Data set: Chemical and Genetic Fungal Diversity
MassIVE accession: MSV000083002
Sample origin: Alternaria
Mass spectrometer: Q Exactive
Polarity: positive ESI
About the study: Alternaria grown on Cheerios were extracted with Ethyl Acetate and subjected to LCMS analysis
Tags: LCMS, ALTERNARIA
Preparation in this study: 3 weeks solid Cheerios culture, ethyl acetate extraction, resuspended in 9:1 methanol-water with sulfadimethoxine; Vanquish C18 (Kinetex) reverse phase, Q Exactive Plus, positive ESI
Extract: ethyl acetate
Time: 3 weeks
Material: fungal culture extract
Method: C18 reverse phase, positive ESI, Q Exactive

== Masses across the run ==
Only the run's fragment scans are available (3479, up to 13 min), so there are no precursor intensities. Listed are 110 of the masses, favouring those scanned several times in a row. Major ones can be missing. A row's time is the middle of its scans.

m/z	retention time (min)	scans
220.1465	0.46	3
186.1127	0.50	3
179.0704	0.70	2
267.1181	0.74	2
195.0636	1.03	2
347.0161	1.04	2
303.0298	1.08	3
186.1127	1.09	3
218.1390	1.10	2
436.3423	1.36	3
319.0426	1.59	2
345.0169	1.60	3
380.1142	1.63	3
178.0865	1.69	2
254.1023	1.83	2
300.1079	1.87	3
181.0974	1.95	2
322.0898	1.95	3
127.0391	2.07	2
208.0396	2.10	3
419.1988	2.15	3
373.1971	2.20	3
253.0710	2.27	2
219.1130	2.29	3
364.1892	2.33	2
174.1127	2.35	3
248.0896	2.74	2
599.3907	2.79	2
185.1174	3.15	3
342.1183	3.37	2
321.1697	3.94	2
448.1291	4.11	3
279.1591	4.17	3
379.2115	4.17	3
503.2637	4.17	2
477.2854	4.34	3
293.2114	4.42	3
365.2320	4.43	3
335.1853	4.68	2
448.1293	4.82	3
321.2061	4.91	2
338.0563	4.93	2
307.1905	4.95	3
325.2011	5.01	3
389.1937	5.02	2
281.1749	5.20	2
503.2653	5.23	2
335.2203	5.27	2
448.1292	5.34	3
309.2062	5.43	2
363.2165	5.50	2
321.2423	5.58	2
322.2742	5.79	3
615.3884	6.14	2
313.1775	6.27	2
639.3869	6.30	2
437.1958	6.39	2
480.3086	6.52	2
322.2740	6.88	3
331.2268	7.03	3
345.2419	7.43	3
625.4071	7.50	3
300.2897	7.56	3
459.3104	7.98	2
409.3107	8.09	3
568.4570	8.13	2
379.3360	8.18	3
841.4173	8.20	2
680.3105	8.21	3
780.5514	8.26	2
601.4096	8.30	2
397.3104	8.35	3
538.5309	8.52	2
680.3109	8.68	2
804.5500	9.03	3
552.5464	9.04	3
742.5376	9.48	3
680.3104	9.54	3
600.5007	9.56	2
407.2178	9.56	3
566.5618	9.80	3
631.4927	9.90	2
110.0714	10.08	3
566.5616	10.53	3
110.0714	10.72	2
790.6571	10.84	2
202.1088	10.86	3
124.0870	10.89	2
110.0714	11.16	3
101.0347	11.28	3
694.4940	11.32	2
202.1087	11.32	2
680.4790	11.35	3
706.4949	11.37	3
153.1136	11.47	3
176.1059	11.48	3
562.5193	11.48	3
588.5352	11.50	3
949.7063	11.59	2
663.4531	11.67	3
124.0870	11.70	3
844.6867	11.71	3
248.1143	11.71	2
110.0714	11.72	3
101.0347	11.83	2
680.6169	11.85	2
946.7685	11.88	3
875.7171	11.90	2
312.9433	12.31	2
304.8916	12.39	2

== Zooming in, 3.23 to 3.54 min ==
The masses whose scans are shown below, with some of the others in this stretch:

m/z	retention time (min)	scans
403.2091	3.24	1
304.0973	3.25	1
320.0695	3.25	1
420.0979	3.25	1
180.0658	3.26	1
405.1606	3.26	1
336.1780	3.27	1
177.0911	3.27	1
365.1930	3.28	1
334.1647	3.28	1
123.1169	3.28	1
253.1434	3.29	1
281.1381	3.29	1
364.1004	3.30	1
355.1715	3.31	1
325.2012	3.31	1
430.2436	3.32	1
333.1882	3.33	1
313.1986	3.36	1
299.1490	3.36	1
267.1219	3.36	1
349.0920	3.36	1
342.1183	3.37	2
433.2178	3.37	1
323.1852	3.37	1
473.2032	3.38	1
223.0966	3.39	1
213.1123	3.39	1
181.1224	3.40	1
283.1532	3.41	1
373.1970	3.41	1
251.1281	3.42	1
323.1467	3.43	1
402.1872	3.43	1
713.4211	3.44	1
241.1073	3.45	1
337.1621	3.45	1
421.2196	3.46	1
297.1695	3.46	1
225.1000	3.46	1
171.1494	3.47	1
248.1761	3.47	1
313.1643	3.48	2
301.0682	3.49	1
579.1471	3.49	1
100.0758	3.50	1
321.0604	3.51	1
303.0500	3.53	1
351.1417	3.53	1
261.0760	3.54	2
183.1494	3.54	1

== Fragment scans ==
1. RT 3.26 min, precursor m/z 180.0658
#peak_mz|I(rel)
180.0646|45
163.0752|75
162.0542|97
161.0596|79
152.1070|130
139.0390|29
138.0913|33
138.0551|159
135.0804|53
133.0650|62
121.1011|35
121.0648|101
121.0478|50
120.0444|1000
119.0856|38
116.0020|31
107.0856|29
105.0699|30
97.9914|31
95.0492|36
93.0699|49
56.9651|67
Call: Ion C9H10NO3+, likely [M+H]+ of C9H9NO3; structure open.
Chance of each structure for C9H9NO3 [M+H]+: N-Acetylanthranilic acid, CC(=O)Nc1ccccc1C(=O)O 0.52 | 1-(3-hydroxy-3H-2,1-benzoxazol-1-yl)ethanone, CC(=O)N1OC(O)c2ccccc21 0.07 | not listed 0.41
Peaks: m/z 93.0699 C7H9+ (loss of C2HNO3) | m/z 120.0444 C7H6NO+ (loss of C2H4O2) | m/z 121.0648 C8H9O+ (loss of CHNO2) | m/z 138.0551 C7H8NO2+ (loss of C2H2O) | m/z 162.0542 C9H8NO2+ (loss of H2O) | m/z 180.0646 C9H10NO3+ (precursor)

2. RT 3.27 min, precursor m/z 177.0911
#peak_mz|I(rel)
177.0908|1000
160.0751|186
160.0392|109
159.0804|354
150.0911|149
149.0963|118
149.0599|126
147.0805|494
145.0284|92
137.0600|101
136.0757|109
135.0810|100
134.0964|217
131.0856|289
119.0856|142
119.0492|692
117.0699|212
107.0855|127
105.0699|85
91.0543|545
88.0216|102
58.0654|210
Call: Ion formula C11H13O2+; adduct and structure open.
Peaks: m/z 91.0543 C7H7+ (loss of C4H6O2) | m/z 105.0699 C8H9+ (loss of C3H4O2) | m/z 107.0855 C8H11+ (loss of C3H2O2) | m/z 117.0699 C9H9+ (loss of C2H4O2) | m/z 119.0492 C8H7O+ (loss of C3H6O) | m/z 119.0856 C9H11+ (loss of C2H2O2) | m/z 131.0856 C10H11+ (loss of CH2O2) | m/z 135.0810 C9H11O+ (loss of C2H2O) | m/z 137.0600 C8H9O2+ (loss of C3H4) | m/z 147.0805 C10H11O+ (loss of CH2O) | m/z 149.0599 C9H9O2+ (loss of C2H4) | m/z 149.0963 C10H13O+ (loss of CO) | m/z 159.0804 C11H11O+ (loss of H2O) | m/z 177.0908 C11H13O2+ (precursor)

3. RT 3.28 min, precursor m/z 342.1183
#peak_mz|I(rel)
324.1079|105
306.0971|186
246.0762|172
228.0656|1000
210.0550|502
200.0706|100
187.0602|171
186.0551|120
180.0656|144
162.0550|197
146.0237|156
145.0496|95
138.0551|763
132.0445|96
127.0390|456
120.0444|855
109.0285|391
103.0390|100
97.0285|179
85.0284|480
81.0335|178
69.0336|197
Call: Ion C15H20NO8+, likely [M+H]+ of C15H19NO8; structure open. Likely class: Benzene and substituted derivatives.
Chance of each structure for C15H19NO8 [M+H]+: CC(=O)OCC1OC(Nc2ccccc2C(=O)O)C(O)C(O)C1O (in silico) 0.18 | not listed 0.82
Peaks: m/z 69.0336 C4H5O+ | m/z 81.0335 C5H5O+ | m/z 85.0284 C4H5O2+ | m/z 97.0285 C5H5O2+ | m/z 103.0390 C4H7O3+ | m/z 109.0285 C6H5O2+ | m/z 120.0444 C7H6NO+ | m/z 127.0390 C6H7O3+ | m/z 132.0445 C8H6NO+ | m/z 138.0551 C7H8NO2+ | m/z 145.0496 C6H9O4+ (loss of C9H11NO4) | m/z 162.0550 C9H8NO2+ (loss of C6H12O6) | m/z 180.0656 C9H10NO3+ (loss of C6H10O5) | m/z 186.0551 C11H8NO2+ | m/z 187.0602 C8H11O5+ (loss of C7H9NO3) | m/z 200.0706 C12H10NO2+ | m/z 210.0550 C13H8NO2+ | m/z 228.0656 C13H10NO3+ | m/z 246.0762 C13H12NO4+ | m/z 306.0971 C15H16NO6+ (loss of 2 H2O) | m/z 324.1079 C15H18NO7+ (loss of H2O)

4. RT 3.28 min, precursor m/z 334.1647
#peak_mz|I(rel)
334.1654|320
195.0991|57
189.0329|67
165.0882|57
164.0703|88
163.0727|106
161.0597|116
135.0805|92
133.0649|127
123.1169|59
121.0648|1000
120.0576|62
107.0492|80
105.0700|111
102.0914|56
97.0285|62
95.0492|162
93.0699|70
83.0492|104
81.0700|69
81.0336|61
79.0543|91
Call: Ion formula C18H24NO5+; adduct and structure open.
Peaks: m/z 79.0543 C6H7+ | m/z 81.0336 C5H5O+ | m/z 81.0700 C6H9+ | m/z 83.0492 C5H7O+ | m/z 93.0699 C7H9+ | m/z 95.0492 C6H7O+ | m/z 97.0285 C5H5O2+ | m/z 102.0914 C5H12NO+ | m/z 105.0700 C8H9+ | m/z 107.0492 C7H7O+ | m/z 121.0648 C8H9O+ | m/z 123.1169 C9H15+ | m/z 133.0649 C9H9O+ | m/z 135.0805 C9H11O+ (loss of C9H13NO4) | m/z 161.0597 C10H9O2+ (loss of C8H15NO3) | m/z 164.0703 C9H10NO2+ (loss of C9H14O3) | m/z 334.1654 C18H24NO5+ (precursor)

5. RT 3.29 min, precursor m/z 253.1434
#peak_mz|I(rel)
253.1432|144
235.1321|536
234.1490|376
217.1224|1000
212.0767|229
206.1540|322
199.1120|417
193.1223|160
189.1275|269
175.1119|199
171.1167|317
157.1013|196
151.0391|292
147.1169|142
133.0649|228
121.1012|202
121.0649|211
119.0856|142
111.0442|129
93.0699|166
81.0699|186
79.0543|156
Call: Ion formula C14H21O4+; adduct and structure open.
Peaks: m/z 79.0543 C6H7+ (loss of C8H14O4) | m/z 81.0699 C6H9+ (loss of C8H12O4) | m/z 93.0699 C7H9+ (loss of C7H12O4) | m/z 111.0442 C6H7O2+ (loss of C8H14O2) | m/z 119.0856 C9H11+ (loss of C5H10O4) | m/z 121.0649 C8H9O+ (loss of C6H12O3) | m/z 133.0649 C9H9O+ (loss of C5H12O3) | m/z 147.1169 C11H15+ (loss of C3H6O4) | m/z 151.0391 C8H7O3+ (loss of C6H14O) | m/z 157.1013 C12H13+ | m/z 171.1167 C13H15+ | m/z 175.1119 C12H15O+ (loss of C2H6O3) | m/z 189.1275 C13H17O+ (loss of CH2O2 + H2O) | m/z 193.1223 C12H17O2+ (loss of C2H4O2) | m/z 199.1120 C14H15O+ (loss of 3 H2O) | m/z 217.1224 C14H17O2+ (loss of 2 H2O) | m/z 235.1321 C14H19O3+ (loss of H2O) | m/z 253.1432 C14H21O4+ (precursor)

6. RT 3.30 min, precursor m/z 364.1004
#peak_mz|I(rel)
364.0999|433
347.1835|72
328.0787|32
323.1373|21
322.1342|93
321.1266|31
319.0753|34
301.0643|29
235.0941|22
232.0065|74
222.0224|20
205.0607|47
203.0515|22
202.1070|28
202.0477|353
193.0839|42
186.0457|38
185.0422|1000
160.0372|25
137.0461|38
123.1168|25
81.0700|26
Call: Elutes with scan 3, and together they fit one molecule, C15H19NO8, as [M+H]+ there and [M+Na]+ here. The ion is then C15H19NNaO8+.
Chance of each structure for C15H19NO8 [M+Na]+: CC(=O)Nc1ccccc1C(=O)OC1OC(CO)C(O)C(O)C1O (in silico) 0.11 | not listed 0.89
Peaks: m/z 185.0422 C6H10NaO5+ (loss of C9H9NO3) | m/z 193.0839 C9H14NaO3+ (loss of C6H5NO5) | m/z 202.0477 C9H9NNaO3+ (loss of C6H10O5) | m/z 232.0065 C5H7NNaO8+ (loss of C10H12) | m/z 364.0999 C15H19NNaO8+ (precursor)

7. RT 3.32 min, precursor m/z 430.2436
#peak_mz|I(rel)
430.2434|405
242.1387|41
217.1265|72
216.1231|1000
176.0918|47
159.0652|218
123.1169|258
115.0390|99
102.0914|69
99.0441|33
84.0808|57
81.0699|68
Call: Ion formula C21H36NO8+; adduct and structure open. Likely class: Carboxylic acids and derivatives.
Peaks: m/z 81.0699 C6H9+ | m/z 84.0808 C5H10N+ | m/z 102.0914 C5H12NO+ | m/z 115.0390 C5H7O3+ | m/z 123.1169 C9H15+ | m/z 159.0652 C7H11O4+ | m/z 176.0918 C7H14NO4+ | m/z 216.1231 C10H18NO4+ | m/z 242.1387 C12H20NO4+ (loss of C9H16O4) | m/z 430.2434 C21H36NO8+ (precursor)

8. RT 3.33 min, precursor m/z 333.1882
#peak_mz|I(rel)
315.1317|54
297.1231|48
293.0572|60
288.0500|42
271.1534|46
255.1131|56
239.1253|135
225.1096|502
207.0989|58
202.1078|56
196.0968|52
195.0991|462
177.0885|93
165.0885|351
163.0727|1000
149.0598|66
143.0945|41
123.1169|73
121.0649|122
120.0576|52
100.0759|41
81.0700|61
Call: Ion C12H25N6O5+, likely [M+H]+ of C12H24N6O5; structure open.
Chance of each structure for C12H24N6O5 [M+H]+: COCN(COC)c1nc(NCO)nc(N(COC)COC)n1 0.47 | COCNc1nc(N(CO)COC)nc(N(COC)COC)n1 0.30 | not listed 0.23
Peaks: m/z 81.0700 C6H9+ | m/z 100.0759 C5H10NO+ | m/z 121.0649 C8H9O+ | m/z 163.0727 C6H7N6+ | m/z 165.0885 C6H9N6+ | m/z 177.0885 C7H9N6+ | m/z 202.1078 C9H16NO4+ (loss of C3H9N5O) | m/z 239.1253 C9H15N6O2+

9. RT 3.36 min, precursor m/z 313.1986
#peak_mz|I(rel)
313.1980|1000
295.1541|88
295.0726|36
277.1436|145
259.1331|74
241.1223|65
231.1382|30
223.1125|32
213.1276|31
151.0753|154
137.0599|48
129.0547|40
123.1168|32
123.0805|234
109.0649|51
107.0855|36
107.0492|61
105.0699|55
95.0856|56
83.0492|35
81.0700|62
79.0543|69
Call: Ion C15H30NaO5+, likely [M+Na]+ of C15H30O5; structure open. Another ion of the same compound would help confirm this.
Peaks: m/z 79.0543 C6H7+ | m/z 81.0700 C6H9+ | m/z 83.0492 C5H7O+ | m/z 95.0856 C7H11+ | m/z 105.0699 C8H9+ | m/z 107.0492 C7H7O+ | m/z 107.0855 C8H11+ | m/z 109.0649 C7H9O+ | m/z 123.0805 C8H11O+ | m/z 123.1168 C9H15+ | m/z 129.0547 C6H9O3+ | m/z 137.0599 C8H9O2+ | m/z 151.0753 C9H11O2+ | m/z 313.1980 C15H30NaO5+ (precursor)

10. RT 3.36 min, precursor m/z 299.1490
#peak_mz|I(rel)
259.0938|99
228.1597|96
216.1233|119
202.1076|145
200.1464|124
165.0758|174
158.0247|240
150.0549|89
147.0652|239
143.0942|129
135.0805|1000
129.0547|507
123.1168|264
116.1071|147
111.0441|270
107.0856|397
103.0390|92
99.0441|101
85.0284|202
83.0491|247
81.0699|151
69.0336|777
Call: Ion C15H23O6+, likely [M+H]+ of C15H22O6; structure open.
Chance of each structure for C15H22O6 [M+H]+: Cc1ccc(C2OCC(O)C(C(O)C(O)CO)O2)cc1C 0.14 | Cc1ccc(C2OC(CO)C(O)C(C(O)CO)O2)cc1C 0.11 | Cc1ccc(C2OCC(O)C(C(O)C(O)CO)O2)c(C)c1 0.05 | not listed 0.70
Peaks: m/z 69.0336 C4H5O+ | m/z 81.0699 C6H9+ | m/z 83.0491 C5H7O+ | m/z 85.0284 C4H5O2+ | m/z 99.0441 C5H7O2+ | m/z 103.0390 C4H7O3+ (loss of C11H16O3) | m/z 107.0856 C8H11+ (loss of C7H12O6) | m/z 111.0441 C6H7O2+ (loss of C9H16O4) | m/z 123.1168 C9H15+ (loss of C6H8O6) | m/z 129.0547 C6H9O3+ (loss of C9H14O3) | m/z 135.0805 C9H11O+ (loss of C6H12O5) | m/z 147.0652 C6H11O4+ (loss of C9H12O2) | m/z 165.0758 C6H13O5+ (loss of C9H10O)

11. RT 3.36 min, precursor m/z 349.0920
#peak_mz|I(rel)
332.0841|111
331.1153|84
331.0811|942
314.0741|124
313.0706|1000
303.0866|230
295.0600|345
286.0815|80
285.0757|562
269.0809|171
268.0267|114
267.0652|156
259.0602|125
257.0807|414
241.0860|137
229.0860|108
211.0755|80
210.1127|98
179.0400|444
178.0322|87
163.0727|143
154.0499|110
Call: Ion C17H17O8+, likely [M+H]+ of C17H16O8; structure open.
Peaks: m/z 211.0755 C14H11O2+ (loss of C3H6O6) | m/z 229.0860 C14H13O3+ (loss of C3H4O5) | m/z 241.0860 C15H13O3+ (loss of C2H4O5) | m/z 257.0807 C15H13O4+ (loss of C2H4O4) | m/z 259.0602 C14H11O5+ (loss of C3H6O3) | m/z 267.0652 C16H11O4+ | m/z 269.0809 C16H13O4+ (loss of CH4O4) | m/z 285.0757 C16H13O5+ (loss of CH2O2 + H2O) | m/z 295.0600 C17H11O5+ (loss of 3 H2O) | m/z 303.0866 C16H15O6+ (loss of CH2O2) | m/z 313.0706 C17H13O6+ (loss of 2 H2O) | m/z 331.0811 C17H15O7+ (loss of H2O)

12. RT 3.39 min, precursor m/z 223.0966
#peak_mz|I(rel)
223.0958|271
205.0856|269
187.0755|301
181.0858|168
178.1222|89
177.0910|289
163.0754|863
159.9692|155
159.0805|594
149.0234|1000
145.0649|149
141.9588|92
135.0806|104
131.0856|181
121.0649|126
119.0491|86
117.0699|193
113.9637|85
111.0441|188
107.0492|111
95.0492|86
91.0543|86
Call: Ion formula C12H15O4+; adduct and structure open.
Peaks: m/z 91.0543 C7H7+ (loss of C5H8O4) | m/z 95.0492 C6H7O+ (loss of C6H8O3) | m/z 107.0492 C7H7O+ (loss of C5H8O3) | m/z 111.0441 C6H7O2+ (loss of C6H8O2) | m/z 117.0699 C9H9+ (loss of C3H6O4) | m/z 119.0491 C8H7O+ (loss of C4H8O3) | m/z 121.0649 C8H9O+ (loss of C4H6O3) | m/z 131.0856 C10H11+ (loss of C2H4O4) | m/z 135.0806 C9H11O+ (loss of C3H4O3) | m/z 145.0649 C10H9O+ (loss of C2H6O3) | m/z 149.0234 C8H5O3+ (loss of C4H10O) | m/z 159.0805 C11H11O+ (loss of CH2O2 + H2O) | m/z 163.0754 C10H11O2+ (loss of C2H4O2) | m/z 177.0910 C11H13O2+ (loss of CH2O2) | m/z 181.0858 C10H13O3+ (loss of C2H2O) | m/z 187.0755 C12H11O2+ (loss of 2 H2O) | m/z 205.0856 C12H13O3+ (loss of H2O) | m/z 223.0958 C12H15O4+ (precursor)

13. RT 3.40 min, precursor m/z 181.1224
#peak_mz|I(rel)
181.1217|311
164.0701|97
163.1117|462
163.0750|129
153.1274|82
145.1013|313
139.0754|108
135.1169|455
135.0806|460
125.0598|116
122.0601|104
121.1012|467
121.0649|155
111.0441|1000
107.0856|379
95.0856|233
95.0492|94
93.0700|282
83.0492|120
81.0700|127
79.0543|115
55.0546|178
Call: Ion C11H17O2+, likely [M+H]+ of C11H16O2; structure open.
Peaks: m/z 55.0546 C4H7+ (loss of C7H10O2) | m/z 79.0543 C6H7+ (loss of C5H10O2) | m/z 81.0700 C6H9+ (loss of C5H8O2) | m/z 83.0492 C5H7O+ (loss of C6H10O) | m/z 93.0700 C7H9+ (loss of C4H8O2) | m/z 95.0492 C6H7O+ (loss of C5H10O) | m/z 95.0856 C7H11+ (loss of C4H6O2) | m/z 107.0856 C8H11+ (loss of C3H6O2) | m/z 111.0441 C6H7O2+ (loss of C5H10) | m/z 121.0649 C8H9O+ (loss of C3H8O) | m/z 125.0598 C7H9O2+ (loss of C4H8) | m/z 135.0806 C9H11O+ (loss of C2H6O) | m/z 135.1169 C10H15+ (loss of CH2O2) | m/z 139.0754 C8H11O2+ (loss of C3H6) | m/z 145.1013 C11H13+ (loss of 2 H2O) | m/z 153.1274 C10H17O+ (loss of CO) | m/z 163.1117 C11H15O+ (loss of H2O) | m/z 181.1217 C11H17O2+ (precursor)

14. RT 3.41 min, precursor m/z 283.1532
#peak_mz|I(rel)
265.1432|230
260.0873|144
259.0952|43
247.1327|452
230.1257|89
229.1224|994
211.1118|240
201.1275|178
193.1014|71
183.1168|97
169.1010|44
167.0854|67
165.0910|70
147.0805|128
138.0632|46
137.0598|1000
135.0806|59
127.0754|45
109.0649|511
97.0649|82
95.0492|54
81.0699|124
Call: Ion C15H23O5+, likely [M+H]+ of C15H22O5; structure open.
Peaks: m/z 81.0699 C6H9+ | m/z 95.0492 C6H7O+ (loss of C9H16O4) | m/z 97.0649 C6H9O+ (loss of C9H14O4) | m/z 109.0649 C7H9O+ (loss of C8H14O4) | m/z 127.0754 C7H11O2+ (loss of C8H12O3) | m/z 135.0806 C9H11O+ (loss of C6H12O4) | m/z 137.0598 C8H9O2+ (loss of C7H14O3) | m/z 147.0805 C10H11O+ (loss of C5H12O4) | m/z 165.0910 C10H13O2+ (loss of C5H10O3) | m/z 167.0854 C13H11+ | m/z 169.1010 C13H13+ | m/z 183.1168 C14H15+ | m/z 193.1014 C15H13+ | m/z 201.1275 C14H17O+ | m/z 211.1118 C15H15O+ | m/z 229.1224 C15H17O2+ (loss of 3 H2O) | m/z 247.1327 C15H19O3+ (loss of 2 H2O) | m/z 265.1432 C15H21O4+ (loss of H2O)

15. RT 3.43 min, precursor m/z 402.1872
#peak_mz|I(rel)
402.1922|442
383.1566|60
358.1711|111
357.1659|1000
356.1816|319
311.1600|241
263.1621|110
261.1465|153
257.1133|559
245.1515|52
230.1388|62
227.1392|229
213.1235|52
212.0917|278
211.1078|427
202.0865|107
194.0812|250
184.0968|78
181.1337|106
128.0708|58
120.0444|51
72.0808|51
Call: Ion C17H28N3O8+, likely [M+H]+ of C17H27N3O8; structure open.
Peaks: m/z 72.0808 C4H10N+ | m/z 120.0444 C7H6NO+ | m/z 128.0708 C6H10NO2+ | m/z 181.1337 C10H17N2O+ | m/z 184.0968 C9H14NO3+ | m/z 194.0812 C10H12NO3+ | m/z 202.0865 C12H12NO2+ | m/z 211.1078 C10H15N2O3+ (loss of C7H13NO5) | m/z 212.0917 C10H14NO4+ (loss of C7H14N2O4) | m/z 213.1235 C10H17N2O3+ (loss of C7H11NO5) | m/z 227.1392 C11H19N2O3+ (loss of C6H9NO5) | m/z 230.1388 C11H20NO4+ (loss of C6H8N2O4) | m/z 257.1133 C11H17N2O5+ (loss of C6H11NO3) | m/z 261.1465 C14H19N3O2+• | m/z 263.1621 C14H21N3O2+• | m/z 311.1600 C15H23N2O5+ (loss of C2H5NO3) | m/z 356.1816 C16H26N3O6+ (loss of CH2O2) | m/z 357.1659 C16H25N2O7+ (loss of CH3NO)

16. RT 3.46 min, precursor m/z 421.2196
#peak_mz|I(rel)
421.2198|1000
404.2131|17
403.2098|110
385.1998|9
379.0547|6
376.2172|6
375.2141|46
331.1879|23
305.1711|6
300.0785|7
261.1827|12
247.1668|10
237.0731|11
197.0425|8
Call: Ion C21H34NaO7+, likely [M+Na]+ of C21H34O7; structure open.
Peaks: m/z 197.0425 C7H10NaO5+ | m/z 237.0731 C10H14NaO5+ (loss of C11H20O2) | m/z 247.1668 C14H24NaO2+ (loss of C7H10O5) | m/z 261.1827 C15H26NaO2+ (loss of C6H8O5) | m/z 331.1879 C18H28NaO4+ (loss of C3H6O3) | m/z 375.2141 C20H32NaO5+ (loss of CH2O2) | m/z 403.2098 C21H32NaO6+ (loss of H2O) | m/z 421.2198 C21H34NaO7+ (precursor)

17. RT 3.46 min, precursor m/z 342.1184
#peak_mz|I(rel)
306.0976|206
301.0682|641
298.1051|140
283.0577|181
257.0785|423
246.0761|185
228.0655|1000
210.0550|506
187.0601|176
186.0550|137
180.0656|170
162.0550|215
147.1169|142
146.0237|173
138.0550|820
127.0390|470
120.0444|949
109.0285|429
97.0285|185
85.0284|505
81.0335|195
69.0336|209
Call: Ion C15H20NO8+, likely [M+H]+ of C15H19NO8; structure open.
Chance of each structure for C15H19NO8 [M+H]+: CC(=O)OCC1OC(Nc2ccccc2C(=O)O)C(O)C(O)C1O (in silico) 0.13 | not listed 0.87
Peaks: m/z 69.0336 C4H5O+ | m/z 81.0335 C5H5O+ | m/z 85.0284 C4H5O2+ | m/z 97.0285 C5H5O2+ | m/z 109.0285 C6H5O2+ | m/z 120.0444 C7H6NO+ | m/z 127.0390 C6H7O3+ | m/z 138.0550 C7H8NO2+ | m/z 147.1169 C11H15+ (loss of C4H5NO8) | m/z 162.0550 C9H8NO2+ (loss of C6H12O6) | m/z 180.0656 C9H10NO3+ (loss of C6H10O5) | m/z 186.0550 C11H8NO2+ | m/z 187.0601 C8H11O5+ (loss of C7H9NO3) | m/z 210.0550 C13H8NO2+ | m/z 228.0655 C13H10NO3+ | m/z 246.0761 C13H12NO4+ | m/z 298.1051 C14H18O7+• | m/z 306.0976 C15H16NO6+ (loss of 2 H2O)

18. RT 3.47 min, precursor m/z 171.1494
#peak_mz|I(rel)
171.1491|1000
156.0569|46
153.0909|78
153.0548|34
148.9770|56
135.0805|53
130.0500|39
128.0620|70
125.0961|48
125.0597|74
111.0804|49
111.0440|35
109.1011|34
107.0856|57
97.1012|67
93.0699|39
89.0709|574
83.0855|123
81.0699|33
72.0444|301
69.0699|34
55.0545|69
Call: Ion C9H19N2O+, likely [M+H]+ of C9H18N2O; structure open.
Peaks: m/z 55.0545 C4H7+ (loss of C5H12N2O) | m/z 69.0699 C5H9+ (loss of C4H10N2O) | m/z 72.0444 C3H6NO+ (loss of C6H13N) | m/z 81.0699 C6H9+ (loss of C3H10N2O) | m/z 83.0855 C6H11+ (loss of C3H8N2O) | m/z 89.0709 C3H9N2O+ (loss of C6H10) | m/z 93.0699 C7H9+ | m/z 97.1012 C7H13+ (loss of C2H6N2O) | m/z 107.0856 C8H11+ | m/z 109.1011 C8H13+ (loss of CH6N2O) | m/z 111.0804 C7H11O+ (loss of C2H8N2) | m/z 125.0961 C8H13O+ (loss of CH6N2) | m/z 171.1491 C9H19N2O+ (precursor)

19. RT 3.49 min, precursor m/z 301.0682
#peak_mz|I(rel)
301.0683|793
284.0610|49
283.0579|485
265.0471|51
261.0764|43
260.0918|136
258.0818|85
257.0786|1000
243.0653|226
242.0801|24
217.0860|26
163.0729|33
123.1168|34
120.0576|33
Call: Ion C14H14NaO6+, likely [M+Na]+ of C14H14O6; structure open.
Chance of each structure for C14H14O6 [M+Na]+: Alternarienonic acid, COc1cc(O)c(C(=O)O)c(C2=C(C)CC(O)C2=O)c1 0.12 | COc1cc(O)c2c(c1)C(C(=O)O)=C(C)CC(O)C2=O 0.03 | not listed 0.85
Peaks: m/z 243.0653 C14H11O4+ | m/z 257.0786 C13H14NaO4+ (loss of CO2) | m/z 261.0764 C14H13O5+ (loss of HNaO) | m/z 283.0579 C14H12NaO5+ (loss of H2O) | m/z 301.0683 C14H14NaO6+ (precursor)

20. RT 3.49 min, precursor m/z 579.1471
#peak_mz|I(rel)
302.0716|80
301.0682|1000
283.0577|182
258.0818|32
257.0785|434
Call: Appears at about the same time as scan 19, and together they fit one molecule, C14H14O6, as [M+Na]+ there and [2M+Na]+ here. That would make the ion C28H28NaO12+.
Peaks: m/z 257.0785 C13H14NaO4+ | m/z 283.0577 C14H12NaO5+ | m/z 301.0682 C14H14NaO6+

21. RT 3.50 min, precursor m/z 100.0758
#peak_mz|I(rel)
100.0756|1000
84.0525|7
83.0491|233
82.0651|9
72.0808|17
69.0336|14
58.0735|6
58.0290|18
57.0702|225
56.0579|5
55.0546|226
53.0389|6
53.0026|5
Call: Ion formula C5H10NO+; adduct and structure open.
Peaks: m/z 55.0546 C4H7+ (loss of CH3NO) | m/z 57.0702 C4H9+ (loss of HNCO) | m/z 58.0290 C2H4NO+ (loss of C3H6) | m/z 69.0336 C4H5O+ (loss of CH5N) | m/z 72.0808 C4H10N+ (loss of CO) | m/z 82.0651 C5H8N+ (loss of H2O) | m/z 83.0491 C5H7O+ (loss of NH3) | m/z 100.0756 C5H10NO+ (precursor)

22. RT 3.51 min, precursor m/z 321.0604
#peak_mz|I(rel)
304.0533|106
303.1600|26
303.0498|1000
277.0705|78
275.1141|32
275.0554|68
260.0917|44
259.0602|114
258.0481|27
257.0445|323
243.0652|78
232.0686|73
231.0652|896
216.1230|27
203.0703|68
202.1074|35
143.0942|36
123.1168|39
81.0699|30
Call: Ion C15H13O8+, likely [M+H]+ of C15H12O8; structure open. Likely class: Benzene and substituted derivatives.
Peaks: m/z 203.0703 C12H11O3+ (loss of C3H2O5) | m/z 231.0652 C13H11O4+ (loss of C2H2O4) | m/z 243.0652 C14H11O4+ (loss of CH2O4) | m/z 257.0445 C14H9O5+ (loss of CH2O2 + H2O) | m/z 259.0602 C14H11O5+ (loss of CH2O3) | m/z 275.0554 C14H11O6+ (loss of CH2O2) | m/z 277.0705 C14H13O6+ (loss of CO2) | m/z 303.0498 C15H11O7+ (loss of H2O)

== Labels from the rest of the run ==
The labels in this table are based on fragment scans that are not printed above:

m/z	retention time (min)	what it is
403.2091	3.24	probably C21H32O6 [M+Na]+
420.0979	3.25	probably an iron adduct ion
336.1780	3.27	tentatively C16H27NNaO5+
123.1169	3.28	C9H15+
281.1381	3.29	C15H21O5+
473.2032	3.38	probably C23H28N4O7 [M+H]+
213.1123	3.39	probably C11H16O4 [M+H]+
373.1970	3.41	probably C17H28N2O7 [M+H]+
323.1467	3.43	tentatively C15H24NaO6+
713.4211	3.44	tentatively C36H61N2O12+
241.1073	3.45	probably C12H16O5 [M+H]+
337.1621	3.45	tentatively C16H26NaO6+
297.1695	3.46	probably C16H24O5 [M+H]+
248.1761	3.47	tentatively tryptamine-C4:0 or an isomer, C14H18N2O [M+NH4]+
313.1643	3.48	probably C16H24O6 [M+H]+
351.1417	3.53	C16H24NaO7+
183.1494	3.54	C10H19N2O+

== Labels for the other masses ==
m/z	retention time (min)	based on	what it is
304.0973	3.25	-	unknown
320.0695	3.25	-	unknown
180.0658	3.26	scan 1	probably C9H9NO3 [M+H]+
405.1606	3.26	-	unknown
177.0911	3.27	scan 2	C11H13O2+
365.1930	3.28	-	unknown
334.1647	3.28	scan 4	C18H24NO5+
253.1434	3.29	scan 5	C14H21O4+
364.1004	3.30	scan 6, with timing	probably [M+Na]+ of the molecule that gives 342.1183 (C15H19NO8)
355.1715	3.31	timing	probably [M+Na]+ of the molecule that gives 333.1882 (C12H24N6O5)
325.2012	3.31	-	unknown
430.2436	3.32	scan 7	C21H36NO8+
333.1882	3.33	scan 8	probably C12H24N6O5 [M+H]+
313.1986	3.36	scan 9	probably C15H30O5 [M+Na]+
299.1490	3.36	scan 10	probably C15H22O6 [M+H]+
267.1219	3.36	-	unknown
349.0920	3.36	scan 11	probably C17H16O8 [M+H]+
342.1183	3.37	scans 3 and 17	probably C15H19NO8 [M+H]+
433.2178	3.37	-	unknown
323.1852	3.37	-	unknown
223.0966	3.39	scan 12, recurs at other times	C12H15O4+ (perhaps background, or a peak's tail)
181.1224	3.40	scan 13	probably C11H16O2 [M+H]+
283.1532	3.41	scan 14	probably C15H22O5 [M+H]+
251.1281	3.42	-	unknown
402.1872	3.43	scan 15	probably C17H27N3O8 [M+H]+
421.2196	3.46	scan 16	probably C21H34O7 [M+Na]+
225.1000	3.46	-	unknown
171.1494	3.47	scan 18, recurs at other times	probably C9H18N2O [M+H]+ (perhaps background, or a peak's tail)
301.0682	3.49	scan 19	probably C14H14O6 [M+Na]+
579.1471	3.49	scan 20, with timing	probably [2M+Na]+ of the molecule that gives 301.0682 (C14H14O6)
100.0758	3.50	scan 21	C5H10NO+
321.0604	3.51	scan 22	probably C15H12O8 [M+H]+
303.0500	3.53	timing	probably [M+H-H2O]+ of the molecule that gives 321.0604 (C15H12O8)
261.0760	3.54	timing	probably [M+H-H2O]+ of the molecule that gives 301.0682 (C14H14O6)

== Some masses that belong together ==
- At 3.33 min, 2 masses probably come from one molecule, C12H24N6O5: 333.1882 [M+H]+ and 355.1715 [M+Na]+.
- At 3.37 min, 2 masses probably come from one molecule, C15H19NO8: 342.1183 [M+H]+ and 364.1004 [M+Na]+.
- At 3.49 min, 3 masses probably come from one molecule, C14H14O6: 301.0682 [M+Na]+, 261.0760 [M+H-H2O]+ and 579.1471 [2M+Na]+.
- At 3.51 min, 2 masses probably come from one molecule, C15H12O8: 321.0604 [M+H]+ and 303.0500 [M+H-H2O]+.